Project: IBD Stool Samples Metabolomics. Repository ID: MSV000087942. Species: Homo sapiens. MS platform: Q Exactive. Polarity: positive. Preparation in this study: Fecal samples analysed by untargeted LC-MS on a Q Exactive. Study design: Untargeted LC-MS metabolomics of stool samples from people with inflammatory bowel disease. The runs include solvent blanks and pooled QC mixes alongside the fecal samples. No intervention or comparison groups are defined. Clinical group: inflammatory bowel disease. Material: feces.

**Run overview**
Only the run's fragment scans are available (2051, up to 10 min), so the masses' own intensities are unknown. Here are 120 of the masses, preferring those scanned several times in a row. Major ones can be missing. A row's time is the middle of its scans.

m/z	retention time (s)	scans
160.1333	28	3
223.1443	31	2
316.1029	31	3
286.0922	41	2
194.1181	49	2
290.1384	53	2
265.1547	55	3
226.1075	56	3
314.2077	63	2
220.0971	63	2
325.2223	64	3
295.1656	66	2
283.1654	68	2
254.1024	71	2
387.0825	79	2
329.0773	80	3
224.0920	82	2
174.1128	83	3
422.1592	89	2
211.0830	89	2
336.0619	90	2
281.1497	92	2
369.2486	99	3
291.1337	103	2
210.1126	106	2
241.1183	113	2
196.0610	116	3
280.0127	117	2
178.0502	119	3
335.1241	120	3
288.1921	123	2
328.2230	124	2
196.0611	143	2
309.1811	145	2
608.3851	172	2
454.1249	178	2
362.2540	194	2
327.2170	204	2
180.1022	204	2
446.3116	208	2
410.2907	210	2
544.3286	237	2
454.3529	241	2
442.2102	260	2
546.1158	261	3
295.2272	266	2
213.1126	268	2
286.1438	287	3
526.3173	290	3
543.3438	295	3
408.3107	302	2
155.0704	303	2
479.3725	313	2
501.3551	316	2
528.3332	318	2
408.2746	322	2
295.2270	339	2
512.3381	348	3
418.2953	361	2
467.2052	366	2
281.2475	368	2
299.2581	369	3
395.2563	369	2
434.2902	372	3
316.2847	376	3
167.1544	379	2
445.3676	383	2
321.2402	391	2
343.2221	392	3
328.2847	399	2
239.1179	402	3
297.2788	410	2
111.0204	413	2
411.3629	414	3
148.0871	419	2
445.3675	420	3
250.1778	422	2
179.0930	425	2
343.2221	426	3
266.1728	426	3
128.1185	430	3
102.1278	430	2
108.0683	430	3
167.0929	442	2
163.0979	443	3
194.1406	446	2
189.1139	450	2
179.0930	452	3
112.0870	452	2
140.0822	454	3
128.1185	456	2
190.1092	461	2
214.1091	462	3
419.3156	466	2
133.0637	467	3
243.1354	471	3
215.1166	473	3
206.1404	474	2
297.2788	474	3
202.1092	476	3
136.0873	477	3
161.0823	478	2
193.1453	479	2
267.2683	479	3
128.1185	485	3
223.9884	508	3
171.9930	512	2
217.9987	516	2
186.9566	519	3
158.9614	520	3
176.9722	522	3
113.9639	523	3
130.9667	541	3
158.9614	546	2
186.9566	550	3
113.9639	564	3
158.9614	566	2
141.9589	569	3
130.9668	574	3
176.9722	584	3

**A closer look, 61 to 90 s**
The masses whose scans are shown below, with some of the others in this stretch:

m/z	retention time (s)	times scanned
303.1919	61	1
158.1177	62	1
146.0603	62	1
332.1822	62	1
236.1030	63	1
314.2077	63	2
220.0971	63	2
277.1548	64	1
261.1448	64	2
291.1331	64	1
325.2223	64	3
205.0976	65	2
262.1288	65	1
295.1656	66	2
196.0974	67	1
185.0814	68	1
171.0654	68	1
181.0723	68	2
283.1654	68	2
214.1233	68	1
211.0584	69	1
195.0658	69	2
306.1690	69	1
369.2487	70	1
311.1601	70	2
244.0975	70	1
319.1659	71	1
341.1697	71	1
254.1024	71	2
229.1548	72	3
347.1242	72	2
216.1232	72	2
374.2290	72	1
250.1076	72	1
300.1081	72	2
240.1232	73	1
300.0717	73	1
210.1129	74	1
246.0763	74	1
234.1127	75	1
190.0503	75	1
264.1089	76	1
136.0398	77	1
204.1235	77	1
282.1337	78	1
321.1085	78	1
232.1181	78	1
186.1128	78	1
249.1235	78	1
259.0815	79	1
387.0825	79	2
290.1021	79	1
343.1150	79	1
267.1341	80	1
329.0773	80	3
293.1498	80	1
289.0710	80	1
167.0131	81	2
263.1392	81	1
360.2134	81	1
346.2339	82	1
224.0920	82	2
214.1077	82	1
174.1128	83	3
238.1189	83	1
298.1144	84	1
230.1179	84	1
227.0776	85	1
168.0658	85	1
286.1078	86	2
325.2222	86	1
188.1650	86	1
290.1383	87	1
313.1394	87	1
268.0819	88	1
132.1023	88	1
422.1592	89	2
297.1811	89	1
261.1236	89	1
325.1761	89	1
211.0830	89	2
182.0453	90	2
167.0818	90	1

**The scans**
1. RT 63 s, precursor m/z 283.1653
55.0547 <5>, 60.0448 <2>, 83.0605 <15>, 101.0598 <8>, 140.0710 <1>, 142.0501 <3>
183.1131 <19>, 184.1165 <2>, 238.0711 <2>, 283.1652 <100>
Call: Best ion formula, uncertain: C14H23N2O4+. (p = 0.62).
Peak assignments: 283.1652: precursor; 183.1131: C9H15N2O2+; 142.0501: C6H8NO3+; 140.0710: C7H10NO2+; 101.0598: C5H9O2+; 83.0605: C4H7N2+; 60.0448: C2H6NO+; 55.0547: C4H7+
Possible structures for C14H23N2O4 [M]+ (probability): Cc1n(CCCCC(=O)O)cc[n+]1CCCCC(=O)O (in silico) (16%); not listed (84%)

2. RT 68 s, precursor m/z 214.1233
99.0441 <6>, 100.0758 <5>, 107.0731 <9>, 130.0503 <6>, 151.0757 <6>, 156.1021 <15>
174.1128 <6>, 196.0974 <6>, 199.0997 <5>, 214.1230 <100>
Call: Formula: undetermined. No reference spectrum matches.

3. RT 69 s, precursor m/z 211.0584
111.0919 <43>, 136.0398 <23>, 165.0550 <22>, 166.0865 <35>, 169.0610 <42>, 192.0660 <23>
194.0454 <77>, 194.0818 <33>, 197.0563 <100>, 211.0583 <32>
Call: Small ions: 169.0610 C7H9N2O3+. Formula: undetermined. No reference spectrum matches.

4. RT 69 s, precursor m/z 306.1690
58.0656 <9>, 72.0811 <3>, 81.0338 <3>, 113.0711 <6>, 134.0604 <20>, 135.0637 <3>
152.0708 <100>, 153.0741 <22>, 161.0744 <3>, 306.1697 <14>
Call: Small ions: 152.0708 C8H10NO2+, 113.0711 C5H9N2O+, 58.0656 C3H8N+. Formula: undetermined. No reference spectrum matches.

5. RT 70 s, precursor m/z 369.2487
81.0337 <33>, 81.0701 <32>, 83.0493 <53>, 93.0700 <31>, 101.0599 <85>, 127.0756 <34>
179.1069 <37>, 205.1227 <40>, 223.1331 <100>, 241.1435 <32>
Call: Small ions: 127.0756 C7H11O2+, 101.0599 C5H9O2+, 93.0700 C7H9+, 83.0493 C5H7O+, 81.0701 C6H9+, 81.0337 C5H5O+. Formula: undetermined. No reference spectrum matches.

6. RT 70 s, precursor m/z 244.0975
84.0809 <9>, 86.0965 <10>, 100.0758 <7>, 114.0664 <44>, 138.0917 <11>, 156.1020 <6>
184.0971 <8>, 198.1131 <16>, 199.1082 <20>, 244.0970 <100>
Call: Small ions: 138.0917 C8H12NO+, 114.0664 C4H8N3O+, 86.0965 C5H12N+. Often a marker: 86.0965 (leucine or isoleucine immonium); isomers are possible. Formula: undetermined. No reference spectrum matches.

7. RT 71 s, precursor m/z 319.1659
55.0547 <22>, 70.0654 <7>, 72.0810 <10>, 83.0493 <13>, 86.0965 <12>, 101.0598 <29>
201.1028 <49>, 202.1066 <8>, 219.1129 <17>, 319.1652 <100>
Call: Tentative formulas, best first: C17H23N2O4+, score 0.80. Under C17H23N2O4+: fragments: 219.1129 C12H15N2O2+, 201.1028 C12H13N2O+, 101.0598 C5H9O2+, 86.0965 C5H12N+, 83.0493 C5H7O+, 72.0810 C4H10N+, 70.0654 C4H8N+, 55.0547 C4H7+. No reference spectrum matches.

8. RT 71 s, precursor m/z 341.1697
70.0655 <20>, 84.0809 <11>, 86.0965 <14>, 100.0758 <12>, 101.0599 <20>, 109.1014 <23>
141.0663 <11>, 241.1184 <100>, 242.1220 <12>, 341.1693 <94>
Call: Small ions: 141.0663 C6H9N2O2+, 109.1014 C8H13+, 101.0599 C5H9O2+, 100.0758 C5H10NO+, 86.0965 C5H12N+, 84.0809 C5H10N+, 70.0655 C4H8N+. Often a marker: 70.0655 (proline immonium); isomers are possible. Tentative formulas, best first: C16H25N2O6+, score 0.43. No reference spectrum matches.

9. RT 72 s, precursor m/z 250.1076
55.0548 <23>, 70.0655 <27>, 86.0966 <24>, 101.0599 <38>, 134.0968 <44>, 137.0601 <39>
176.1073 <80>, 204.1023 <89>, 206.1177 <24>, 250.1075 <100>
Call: Best ion formula, uncertain: C13H16NO4+. This spectrum alone may not be enough to confirm it. (p = 0.81).
Peak assignments: 250.1075: precursor; 206.1177: C12H16NO2+; 204.1023: C12H14NO2+; 176.1073: C11H14NO+; 137.0601: C8H9O2+; 134.0968: C9H12N+; 101.0599: C5H9O2+; 86.0966: C5H12N+; 70.0655: C4H8N+; 55.0548: C4H7+

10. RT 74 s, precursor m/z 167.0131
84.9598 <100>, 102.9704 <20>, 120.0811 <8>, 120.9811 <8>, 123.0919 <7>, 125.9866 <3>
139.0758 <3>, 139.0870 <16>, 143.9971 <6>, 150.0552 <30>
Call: Likely calcium adduct ion: CaC5H7N2O2+. This scan alone may not settle the call. (p = 0.84)

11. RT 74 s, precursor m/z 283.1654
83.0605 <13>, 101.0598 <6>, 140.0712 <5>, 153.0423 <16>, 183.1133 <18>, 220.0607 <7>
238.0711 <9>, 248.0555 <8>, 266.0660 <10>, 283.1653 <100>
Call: Best ion formula, uncertain: C14H23N2O4+. (p = 0.57).
Peak assignments: 283.1653: precursor; 183.1133: C9H15N2O2+; 153.0423: C7H7NO3+•; 140.0712: C7H10NO2+; 101.0598: C5H9O2+; 83.0605: C4H7N2+

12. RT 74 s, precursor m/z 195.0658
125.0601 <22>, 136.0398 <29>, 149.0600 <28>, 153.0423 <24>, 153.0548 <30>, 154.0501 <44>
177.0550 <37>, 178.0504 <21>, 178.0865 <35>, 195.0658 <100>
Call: Best ion formula, uncertain: C10H11O4+.

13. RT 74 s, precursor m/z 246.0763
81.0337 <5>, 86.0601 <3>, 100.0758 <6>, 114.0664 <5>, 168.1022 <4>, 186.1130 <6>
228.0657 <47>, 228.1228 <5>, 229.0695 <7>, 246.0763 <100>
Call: Best ion formula, uncertain: C13H12NO4+. (p = 0.61).
Peak assignments: 246.0763: precursor; 228.0657: C13H10NO3+; 81.0337: C5H5O+

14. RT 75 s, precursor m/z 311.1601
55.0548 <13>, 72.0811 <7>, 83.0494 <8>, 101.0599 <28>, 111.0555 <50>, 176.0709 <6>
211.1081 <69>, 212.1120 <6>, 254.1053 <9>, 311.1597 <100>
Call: Best ion formula, uncertain: C15H23N2O5+. Another ion of the same compound would help confirm this. (p = 0.73).
Peak assignments: 311.1597: precursor; 211.1081: C10H15N2O3+; 176.0709: C10H10NO2+; 111.0555: C5H7N2O+; 101.0599: C5H9O2+; 83.0494: C5H7O+; 72.0811: C4H10N+; 55.0548: C4H7+

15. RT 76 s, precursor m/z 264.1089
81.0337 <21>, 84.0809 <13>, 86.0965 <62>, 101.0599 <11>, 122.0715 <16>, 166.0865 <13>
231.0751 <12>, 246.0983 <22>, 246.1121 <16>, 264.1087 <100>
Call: Best formula C11H13N5O3 as [M+H]+; not identified further.
Peak assignments: 264.1087: precursor; 246.0983: C11H12N5O2+; 231.0751: C10H9N5O2+•; 166.0865: C9H12NO2+; 122.0715: C6H8N3+; 101.0599: C5H9O2+; 84.0809: C5H10N+; 81.0337: C5H5O+

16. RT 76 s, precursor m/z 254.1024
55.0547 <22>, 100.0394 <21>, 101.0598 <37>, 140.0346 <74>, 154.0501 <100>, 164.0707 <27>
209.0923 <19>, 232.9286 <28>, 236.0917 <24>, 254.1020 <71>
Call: Ion C12H16NO5+, likely [M+H]+ of C12H15NO5; structure open. (p = 0.79).
Peak assignments: 254.1020: precursor; 236.0917: C12H14NO4+; 164.0707: C9H10NO2+; 154.0501: C7H8NO3+; 140.0346: C6H6NO3+; 101.0598: C5H9O2+; 100.0394: C4H6NO2+; 55.0547: C4H7+

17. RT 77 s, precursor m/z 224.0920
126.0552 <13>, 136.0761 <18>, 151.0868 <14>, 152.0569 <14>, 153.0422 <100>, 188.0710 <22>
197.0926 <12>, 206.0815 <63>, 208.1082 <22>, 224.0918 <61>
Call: Ion C11H14NO4+, likely [M+H]+ of C11H13NO4; structure open. (p = 0.90). Class: Benzene and substituted derivatives.
Peak assignments: 224.0918: precursor; 206.0815: C11H12NO3+; 188.0710: C11H10NO2+; 153.0422: C7H7NO3+•; 136.0761: C8H10NO+; 126.0552: C6H8NO2+

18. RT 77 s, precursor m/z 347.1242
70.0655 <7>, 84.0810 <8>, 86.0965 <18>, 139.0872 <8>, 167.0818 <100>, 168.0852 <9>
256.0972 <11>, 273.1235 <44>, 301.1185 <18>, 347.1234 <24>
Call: Ion C17H19N2O6+, likely [M+H]+ of C17H18N2O6; structure open. (p = 0.93).
Peak assignments: 347.1234: precursor; 301.1185: C16H17N2O4+; 273.1235: C15H17N2O3+; 256.0972: C15H14NO3+; 167.0818: C8H11N2O2+; 139.0872: C7H11N2O+; 86.0965: C5H12N+; 84.0810: C5H10N+; 70.0655: C4H8N+

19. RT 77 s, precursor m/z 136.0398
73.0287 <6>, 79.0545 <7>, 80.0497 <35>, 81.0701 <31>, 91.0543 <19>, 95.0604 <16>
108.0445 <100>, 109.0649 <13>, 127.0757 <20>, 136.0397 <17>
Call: Tentatively 5-Aminosalicylic acid, Nc1ccc(O)c(C(=O)O)c1 (C7H7NO3, [M+H-H2O]+). (p = 0.61). Class: Benzene and substituted derivatives.
Peak assignments: 136.0397: precursor; 108.0445: C6H6NO+; 80.0497: C5H6N+
Possible structures for C7H7NO3 [M+H-H2O]+ (probability): 5-Aminosalicylic acid, Nc1ccc(O)c(C(=O)O)c1 (61%); 3-Hydroxyanthranilic acid, Nc1c(O)cccc1C(=O)O (6%); 3-aminosalicylic acid, Nc1cccc(C(=O)O)c1O (4%); not listed (29%)

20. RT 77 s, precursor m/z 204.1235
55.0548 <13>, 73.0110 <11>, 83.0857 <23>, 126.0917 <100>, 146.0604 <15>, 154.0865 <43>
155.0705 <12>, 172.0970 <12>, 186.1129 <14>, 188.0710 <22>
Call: The ion is C9H18NO4+. (p = 0.97).
Peak assignments: 186.1129: C9H16NO3+; 172.0970: C8H14NO3+; 155.0705: C8H11O3+; 154.0865: C8H12NO2+; 126.0917: C7H12NO+; 83.0857: C6H11+; 55.0548: C4H7+

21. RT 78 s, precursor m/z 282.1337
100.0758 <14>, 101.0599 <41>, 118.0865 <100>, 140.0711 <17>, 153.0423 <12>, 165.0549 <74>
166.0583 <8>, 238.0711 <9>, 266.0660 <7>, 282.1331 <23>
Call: Best ion formula, uncertain: C14H20NO5+. (p = 0.64).
Peak assignments: 282.1331: precursor; 238.0711: C11H12NO5+; 165.0549: C9H9O3+; 153.0423: C7H7NO3+•; 140.0711: C7H10NO2+; 118.0865: C5H12NO2+; 101.0599: C5H9O2+; 100.0758: C5H10NO+

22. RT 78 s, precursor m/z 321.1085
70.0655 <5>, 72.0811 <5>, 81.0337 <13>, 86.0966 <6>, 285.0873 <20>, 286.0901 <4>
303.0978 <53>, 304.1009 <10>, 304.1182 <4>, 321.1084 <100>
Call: Ion C15H17N2O6+, likely [M+H]+ of C15H16N2O6; structure open. (p = 0.83).
Peak assignments: 321.1084: precursor; 303.0978: C15H15N2O5+; 285.0873: C15H13N2O4+; 86.0966: C5H12N+; 81.0337: C5H5O+; 72.0811: C4H10N+; 70.0655: C4H8N+

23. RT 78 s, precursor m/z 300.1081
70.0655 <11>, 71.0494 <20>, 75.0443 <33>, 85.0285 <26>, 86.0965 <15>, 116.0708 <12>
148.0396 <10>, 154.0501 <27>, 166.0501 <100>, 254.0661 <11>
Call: Ion C13H18NO7+, likely [M+H]+ of C13H17NO7; structure open. (p = 0.93).
Peak assignments: 254.0661: C11H12NO6+; 166.0501: C8H8NO3+; 154.0501: C7H8NO3+; 148.0396: C8H6NO2+; 116.0708: C5H10NO2+; 86.0965: C5H12N+; 85.0285: C4H5O2+; 75.0443: C3H7O2+; 71.0494: C4H7O+; 70.0655: C4H8N+

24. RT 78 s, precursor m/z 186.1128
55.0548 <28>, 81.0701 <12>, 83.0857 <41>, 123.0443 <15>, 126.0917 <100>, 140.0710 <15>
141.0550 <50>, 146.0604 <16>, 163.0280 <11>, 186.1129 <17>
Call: The ion is C9H16NO3+. (p = 0.92).
Peak assignments: 186.1129: precursor; 141.0550: C7H9O3+; 140.0710: C7H10NO2+; 126.0917: C7H12NO+; 123.0443: C7H7O2+; 83.0857: C6H11+; 81.0701: C6H9+; 55.0548: C4H7+

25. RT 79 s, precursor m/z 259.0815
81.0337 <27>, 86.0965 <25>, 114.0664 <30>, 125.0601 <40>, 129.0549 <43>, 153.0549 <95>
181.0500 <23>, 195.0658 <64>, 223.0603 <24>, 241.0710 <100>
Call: Formula only (level 4): C11H14O7, [M+H]+.
Peak assignments: 241.0710: C11H13O6+; 223.0603: C11H11O5+; 195.0658: C10H11O4+; 181.0500: C9H9O4+; 153.0549: C8H9O3+; 129.0549: C6H9O3+; 125.0601: C7H9O2+; 81.0337: C5H5O+

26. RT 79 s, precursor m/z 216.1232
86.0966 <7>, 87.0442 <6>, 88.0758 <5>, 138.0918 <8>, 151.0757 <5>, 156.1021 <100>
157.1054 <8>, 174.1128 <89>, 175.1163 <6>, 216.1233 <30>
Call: The ion is C10H18NO4+. (p = 1.00).
Peak assignments: 216.1233: precursor; 174.1128: C8H16NO3+; 156.1021: C8H14NO2+; 151.0757: C9H11O2+; 138.0918: C8H12NO+; 88.0758: C4H10NO+; 87.0442: C4H7O2+; 86.0966: C5H12N+

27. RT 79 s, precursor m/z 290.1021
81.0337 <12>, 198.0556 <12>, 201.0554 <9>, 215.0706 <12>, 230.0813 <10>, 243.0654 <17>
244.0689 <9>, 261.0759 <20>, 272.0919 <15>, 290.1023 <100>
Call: The ion is C15H16NO5+. (p = 0.98).
Peak assignments: 290.1023: precursor; 272.0919: C15H14NO4+; 261.0759: C14H13O5+; 243.0654: C14H11O4+; 230.0813: C13H12NO3+; 215.0706: C13H11O3+; 201.0554: C12H9O3+; 198.0556: C12H8NO2+; 81.0337: C5H5O+

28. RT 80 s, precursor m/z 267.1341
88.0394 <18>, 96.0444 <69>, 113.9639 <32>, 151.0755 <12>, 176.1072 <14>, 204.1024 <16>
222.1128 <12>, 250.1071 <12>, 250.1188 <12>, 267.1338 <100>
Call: Best ion formula, uncertain: C13H19N2O4+. (p = 0.81).
Peak assignments: 267.1338: precursor; 250.1071: C13H16NO4+; 222.1128: C12H16NO3+; 204.1024: C12H14NO2+; 176.1072: C11H14NO+; 151.0755: C9H11O2+; 96.0444: C5H6NO+; 88.0394: C3H6NO2+

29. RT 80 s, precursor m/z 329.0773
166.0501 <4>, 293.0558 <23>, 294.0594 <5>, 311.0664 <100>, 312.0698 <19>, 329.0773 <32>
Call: Ion C16H13N2O6+, likely [M+H]+ of C16H12N2O6; structure open. (p = 0.94).
Peak assignments: 329.0773: precursor; 311.0664: C16H11N2O5+; 293.0558: C16H9N2O4+; 166.0501: C8H8NO3+
Possible structures for C16H12N2O6 [M+H]+ (probability): Actinocin, Cc1c2oc3c(C)ccc(C(=O)O)c3nc-2c(C(=O)O)c(N)c1=O (16%); O=C(O)c1cccc(N=CC=Nc2cccc(C(=O)O)c2O)c1O (10%); O=C(O)c1cc(N=CC=Nc2ccc(O)c(C(=O)O)c2)ccc1O (5%); O=C(O)c1ccc(N=CC=Nc2ccc(C(=O)O)c(O)c2)cc1O (4%); not listed (65%)

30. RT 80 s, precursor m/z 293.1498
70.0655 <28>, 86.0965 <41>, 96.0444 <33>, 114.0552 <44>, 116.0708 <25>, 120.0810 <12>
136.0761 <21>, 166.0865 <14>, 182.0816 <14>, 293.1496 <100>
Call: Best ion formula, uncertain: C15H21N2O4+. (p = 0.85).
Peak assignments: 293.1496: precursor; 182.0816: C9H12NO3+; 166.0865: C9H12NO2+; 136.0761: C8H10NO+; 120.0810: C8H10N+; 116.0708: C5H10NO2+; 114.0552: C5H8NO2+; 96.0444: C5H6NO+; 86.0965: C5H12N+; 70.0655: C4H8N+

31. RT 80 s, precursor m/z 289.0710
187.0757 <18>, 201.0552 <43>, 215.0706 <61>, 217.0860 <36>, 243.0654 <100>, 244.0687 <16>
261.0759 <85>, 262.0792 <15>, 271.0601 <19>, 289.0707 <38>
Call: Ion C15H13O6+, likely [M+H]+ of C15H12O6; structure open. (p = 0.85).
Peak assignments: 289.0707: precursor; 271.0601: C15H11O5+; 261.0759: C14H13O5+; 243.0654: C14H11O4+; 217.0860: C13H13O3+; 215.0706: C13H11O3+; 201.0552: C12H9O3+; 187.0757: C12H11O2+

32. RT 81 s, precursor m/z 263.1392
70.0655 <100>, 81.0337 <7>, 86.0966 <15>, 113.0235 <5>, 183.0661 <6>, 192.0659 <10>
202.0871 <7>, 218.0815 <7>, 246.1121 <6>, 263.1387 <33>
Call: The ion is C14H19N2O3+. (p = 0.98).
Peak assignments: 263.1387: precursor; 246.1121: C14H16NO3+; 218.0815: C12H12NO3+; 202.0871: C12H12NO2+; 192.0659: C10H10NO3+; 113.0235: C5H5O3+; 86.0966: C5H12N+; 81.0337: C5H5O+; 70.0655: C4H8N+

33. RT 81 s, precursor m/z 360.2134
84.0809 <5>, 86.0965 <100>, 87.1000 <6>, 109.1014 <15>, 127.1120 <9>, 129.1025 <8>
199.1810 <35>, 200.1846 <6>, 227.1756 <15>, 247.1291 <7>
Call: Ion C16H30N3O6+, likely [M+H]+ of C16H29N3O6; structure open. (p = 0.96).
Peak assignments: 247.1291: C10H19N2O5+; 227.1756: C12H23N2O2+; 199.1810: C11H23N2O+; 129.1025: C6H13N2O+; 127.1120: C8H15O+; 109.1014: C8H13+; 86.0965: C5H12N+; 84.0809: C5H10N+
Possible structures for C16H29N3O6 [M+H]+ (probability): Ile-Ile-Asp, CCC(C)C(N)C(=O)NC(C(=O)NC(CC(=O)O)C(=O)O)C(C)CC (11%); Ile-Leu-Asp, CCC(C)C(N)C(=O)NC(CC(C)C)C(=O)NC(CC(=O)O)C(=O)O (9%); Leu-Ile-Asp, CCC(C)C(NC(=O)C(N)CC(C)C)C(=O)NC(CC(=O)O)C(=O)O (8%); Leu-Leu-Asp, CC(C)CC(N)C(=O)NC(CC(C)C)C(=O)NC(CC(=O)O)C(=O)O (6%); not listed (66%)

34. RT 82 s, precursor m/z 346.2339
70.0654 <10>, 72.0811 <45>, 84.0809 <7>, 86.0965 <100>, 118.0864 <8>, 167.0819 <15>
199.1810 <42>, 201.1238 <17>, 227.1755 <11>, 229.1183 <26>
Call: Ion C16H32N3O5+, likely [M+H]+ of C16H31N3O5; structure open. (p = 0.97). Class: Polypeptides.
Peak assignments: 229.1183: C10H17N2O4+; 227.1755: C12H23N2O2+; 201.1238: C9H17N2O3+; 199.1810: C11H23N2O+; 167.0819: C8H11N2O2+; 118.0864: C5H12NO2+; 86.0965: C5H12N+; 84.0809: C5H10N+; 72.0811: C4H10N+; 70.0654: C4H8N+

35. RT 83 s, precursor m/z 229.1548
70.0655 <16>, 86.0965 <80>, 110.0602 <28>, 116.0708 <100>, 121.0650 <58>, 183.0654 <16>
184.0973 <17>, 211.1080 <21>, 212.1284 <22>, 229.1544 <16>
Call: Ion C11H21N2O3+, likely [M+H]+ of C11H20N2O3; structure open. (p = 0.95).
Peak assignments: 229.1544: precursor; 212.1284: C11H18NO3+; 184.0973: C9H14NO3+; 121.0650: C8H9O+; 116.0708: C5H10NO2+; 110.0602: C6H8NO+; 86.0965: C5H12N+; 70.0655: C4H8N+
Possible structures for C11H20N2O3 [M+H]+ (probability): Leucylproline, CC(C)CC(N)C(=O)N1CCCC1C(=O)O (16%); H-Ile-Pro-OH, CCC(C)C(N)C(=O)N1CCCC1C(=O)O (4%); not listed (80%)

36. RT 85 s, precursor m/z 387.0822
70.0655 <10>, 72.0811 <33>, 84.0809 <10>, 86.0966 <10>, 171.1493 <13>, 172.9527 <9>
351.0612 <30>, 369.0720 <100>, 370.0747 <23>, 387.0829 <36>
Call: Ion C18H15N2O8+, likely [M+H]+ of C18H14N2O8; structure open. (p = 0.72).
Peak assignments: 387.0829: precursor; 369.0720: C18H13N2O7+; 351.0612: C18H11N2O6+; 70.0655: C4H8N+

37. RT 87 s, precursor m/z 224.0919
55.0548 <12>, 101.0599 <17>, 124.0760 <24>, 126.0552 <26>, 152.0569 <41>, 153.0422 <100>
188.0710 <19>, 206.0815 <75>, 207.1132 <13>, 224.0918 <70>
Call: The ion is C11H14NO4+. This scan alone may not settle the call. (p = 0.98).
Peak assignments: 224.0918: precursor; 206.0815: C11H12NO3+; 188.0710: C11H10NO2+; 153.0422: C7H7NO3+•; 126.0552: C6H8NO2+; 124.0760: C7H10NO+; 101.0599: C5H9O2+; 55.0548: C4H7+

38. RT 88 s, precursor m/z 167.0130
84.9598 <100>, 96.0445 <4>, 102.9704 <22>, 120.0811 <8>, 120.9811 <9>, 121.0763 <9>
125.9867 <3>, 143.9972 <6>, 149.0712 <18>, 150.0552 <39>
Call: Likely calcium adduct ion: CaC5H7N2O2+. (p = 0.65)

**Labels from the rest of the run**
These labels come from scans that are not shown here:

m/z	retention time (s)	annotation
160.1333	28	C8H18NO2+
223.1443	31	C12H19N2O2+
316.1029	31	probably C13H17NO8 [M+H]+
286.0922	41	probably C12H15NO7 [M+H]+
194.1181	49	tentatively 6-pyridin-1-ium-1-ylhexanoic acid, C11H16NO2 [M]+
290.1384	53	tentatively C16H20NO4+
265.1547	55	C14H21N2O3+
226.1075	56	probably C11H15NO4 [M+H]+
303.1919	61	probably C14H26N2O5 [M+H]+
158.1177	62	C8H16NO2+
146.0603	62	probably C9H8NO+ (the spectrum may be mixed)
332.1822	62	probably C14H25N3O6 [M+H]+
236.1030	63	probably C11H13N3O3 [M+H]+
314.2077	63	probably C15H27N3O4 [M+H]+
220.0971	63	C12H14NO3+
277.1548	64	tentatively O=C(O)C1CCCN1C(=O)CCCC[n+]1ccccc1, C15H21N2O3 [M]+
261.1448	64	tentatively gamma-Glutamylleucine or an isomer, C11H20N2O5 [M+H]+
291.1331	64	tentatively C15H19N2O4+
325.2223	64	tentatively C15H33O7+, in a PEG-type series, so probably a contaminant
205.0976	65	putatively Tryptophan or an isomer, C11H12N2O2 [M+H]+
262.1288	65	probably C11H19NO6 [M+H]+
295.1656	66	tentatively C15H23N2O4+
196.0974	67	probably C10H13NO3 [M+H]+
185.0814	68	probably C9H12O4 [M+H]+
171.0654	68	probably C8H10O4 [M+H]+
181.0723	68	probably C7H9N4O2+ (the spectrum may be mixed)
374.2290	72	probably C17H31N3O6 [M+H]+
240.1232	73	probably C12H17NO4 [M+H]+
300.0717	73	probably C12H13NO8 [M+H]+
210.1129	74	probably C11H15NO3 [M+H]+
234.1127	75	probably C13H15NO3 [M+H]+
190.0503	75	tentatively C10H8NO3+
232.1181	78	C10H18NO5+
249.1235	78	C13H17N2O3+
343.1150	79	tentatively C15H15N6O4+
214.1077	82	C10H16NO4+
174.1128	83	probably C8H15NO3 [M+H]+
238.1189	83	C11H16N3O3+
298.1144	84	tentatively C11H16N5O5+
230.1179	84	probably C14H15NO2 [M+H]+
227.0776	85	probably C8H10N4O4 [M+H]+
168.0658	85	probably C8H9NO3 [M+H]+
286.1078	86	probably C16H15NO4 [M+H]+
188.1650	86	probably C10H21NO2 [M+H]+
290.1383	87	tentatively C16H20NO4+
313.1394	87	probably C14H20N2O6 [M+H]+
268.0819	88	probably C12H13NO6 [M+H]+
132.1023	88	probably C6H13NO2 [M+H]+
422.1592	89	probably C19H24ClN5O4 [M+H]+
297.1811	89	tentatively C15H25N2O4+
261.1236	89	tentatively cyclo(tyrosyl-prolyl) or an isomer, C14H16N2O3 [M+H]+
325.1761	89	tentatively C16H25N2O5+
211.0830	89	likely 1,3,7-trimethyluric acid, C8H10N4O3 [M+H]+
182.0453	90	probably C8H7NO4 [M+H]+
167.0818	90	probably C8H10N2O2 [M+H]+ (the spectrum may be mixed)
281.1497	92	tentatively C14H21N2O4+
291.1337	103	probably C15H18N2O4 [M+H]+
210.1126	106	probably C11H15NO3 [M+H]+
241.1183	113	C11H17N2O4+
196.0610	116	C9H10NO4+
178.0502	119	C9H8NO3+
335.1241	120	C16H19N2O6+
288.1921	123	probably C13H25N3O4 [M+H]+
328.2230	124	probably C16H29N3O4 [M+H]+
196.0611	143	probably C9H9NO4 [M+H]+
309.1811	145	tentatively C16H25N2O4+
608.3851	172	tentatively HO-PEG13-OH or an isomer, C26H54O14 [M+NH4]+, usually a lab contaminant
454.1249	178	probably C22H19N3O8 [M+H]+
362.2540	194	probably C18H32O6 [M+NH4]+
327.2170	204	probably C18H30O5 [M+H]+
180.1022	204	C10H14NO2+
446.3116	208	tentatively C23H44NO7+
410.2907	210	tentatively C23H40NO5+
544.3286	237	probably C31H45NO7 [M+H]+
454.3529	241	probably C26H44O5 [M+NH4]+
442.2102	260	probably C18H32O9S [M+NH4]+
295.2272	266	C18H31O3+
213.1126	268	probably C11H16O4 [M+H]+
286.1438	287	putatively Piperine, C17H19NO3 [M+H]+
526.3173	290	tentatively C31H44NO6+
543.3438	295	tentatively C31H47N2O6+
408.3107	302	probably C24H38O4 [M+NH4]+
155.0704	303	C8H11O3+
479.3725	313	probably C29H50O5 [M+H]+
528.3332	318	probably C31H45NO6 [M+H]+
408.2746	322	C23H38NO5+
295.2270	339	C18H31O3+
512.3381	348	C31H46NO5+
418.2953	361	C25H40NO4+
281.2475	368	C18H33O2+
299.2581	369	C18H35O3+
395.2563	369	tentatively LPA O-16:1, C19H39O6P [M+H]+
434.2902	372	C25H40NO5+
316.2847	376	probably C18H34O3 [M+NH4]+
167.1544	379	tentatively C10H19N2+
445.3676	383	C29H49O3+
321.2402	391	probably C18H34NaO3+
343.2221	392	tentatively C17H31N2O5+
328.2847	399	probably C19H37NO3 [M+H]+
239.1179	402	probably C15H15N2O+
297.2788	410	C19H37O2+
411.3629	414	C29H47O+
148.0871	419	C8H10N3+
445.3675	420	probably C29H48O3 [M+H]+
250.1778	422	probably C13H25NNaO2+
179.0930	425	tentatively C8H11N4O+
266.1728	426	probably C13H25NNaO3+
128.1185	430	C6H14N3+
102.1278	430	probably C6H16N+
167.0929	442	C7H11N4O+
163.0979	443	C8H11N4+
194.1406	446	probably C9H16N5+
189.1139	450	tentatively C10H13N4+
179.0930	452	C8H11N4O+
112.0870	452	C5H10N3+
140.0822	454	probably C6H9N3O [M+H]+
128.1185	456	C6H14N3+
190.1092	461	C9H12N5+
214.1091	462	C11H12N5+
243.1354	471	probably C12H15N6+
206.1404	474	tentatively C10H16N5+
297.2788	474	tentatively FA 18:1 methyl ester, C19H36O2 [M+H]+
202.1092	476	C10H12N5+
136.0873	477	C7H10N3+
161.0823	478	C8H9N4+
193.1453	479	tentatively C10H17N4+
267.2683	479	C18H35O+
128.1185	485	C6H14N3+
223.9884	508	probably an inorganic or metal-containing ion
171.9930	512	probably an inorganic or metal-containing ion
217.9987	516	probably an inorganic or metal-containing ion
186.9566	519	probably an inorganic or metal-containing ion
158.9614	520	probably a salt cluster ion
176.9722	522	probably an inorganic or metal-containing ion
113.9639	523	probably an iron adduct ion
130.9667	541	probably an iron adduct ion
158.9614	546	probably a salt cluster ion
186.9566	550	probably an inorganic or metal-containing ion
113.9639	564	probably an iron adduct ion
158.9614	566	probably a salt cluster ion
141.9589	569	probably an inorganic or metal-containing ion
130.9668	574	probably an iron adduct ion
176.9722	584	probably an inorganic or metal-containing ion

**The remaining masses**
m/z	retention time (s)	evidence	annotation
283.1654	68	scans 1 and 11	tentatively C14H23N2O4+
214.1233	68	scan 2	unknown
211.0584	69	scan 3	unknown
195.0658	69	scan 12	tentatively C10H11O4+
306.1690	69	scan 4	unknown
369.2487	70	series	probably an ethoxylated polymer, one of a series with steps of C2H4O
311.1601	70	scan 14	tentatively C15H23N2O5+
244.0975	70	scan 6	unknown
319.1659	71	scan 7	unknown
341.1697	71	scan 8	unknown
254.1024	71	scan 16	probably C12H15NO5 [M+H]+
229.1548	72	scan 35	probably C11H20N2O3 [M+H]+
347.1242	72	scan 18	probably C17H18N2O6 [M+H]+
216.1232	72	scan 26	C10H18NO4+
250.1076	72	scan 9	tentatively C13H16NO4+
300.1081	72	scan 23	probably C13H17NO7 [M+H]+
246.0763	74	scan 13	tentatively C13H12NO4+
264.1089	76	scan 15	probably C11H13N5O3 [M+H]+
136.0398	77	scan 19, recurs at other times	tentatively 5-Aminosalicylic acid, C7H7NO3 [M+H-H2O]+ (perhaps background, or a peak's tail)
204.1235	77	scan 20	C9H18NO4+
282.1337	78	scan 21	tentatively C14H20NO5+
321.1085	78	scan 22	probably C15H16N2O6 [M+H]+
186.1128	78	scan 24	C9H16NO3+
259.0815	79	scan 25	probably C11H14O7 [M+H]+
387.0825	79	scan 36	probably C18H14N2O8 [M+H]+
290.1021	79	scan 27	C15H16NO5+
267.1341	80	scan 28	tentatively C13H19N2O4+
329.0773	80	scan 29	probably C16H12N2O6 [M+H]+
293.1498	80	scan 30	tentatively C15H21N2O4+
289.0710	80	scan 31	probably C15H12O6 [M+H]+
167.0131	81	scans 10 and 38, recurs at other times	probably a calcium adduct ion (perhaps background, or a peak's tail)
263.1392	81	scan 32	C14H19N2O3+
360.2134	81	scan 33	probably C16H29N3O6 [M+H]+
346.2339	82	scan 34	probably C16H31N3O5 [M+H]+
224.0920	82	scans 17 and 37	probably C11H13NO4 [M+H]+
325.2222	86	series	probably an ethoxylated polymer, one of a series with steps of C2H4O
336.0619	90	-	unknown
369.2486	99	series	probably an ethoxylated polymer, one of a series with steps of C2H4O
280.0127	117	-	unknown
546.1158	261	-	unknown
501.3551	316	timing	probably [M+Na]+ of the molecule that gives 479.3725 (C29H50O5)
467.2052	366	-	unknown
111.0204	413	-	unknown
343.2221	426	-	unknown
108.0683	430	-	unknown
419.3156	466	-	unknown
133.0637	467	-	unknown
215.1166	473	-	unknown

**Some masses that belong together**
- At 313 s, 2 masses probably come from one molecule, C29H50O5: 479.3725 [M+H]+ and 501.3551 [M+Na]+.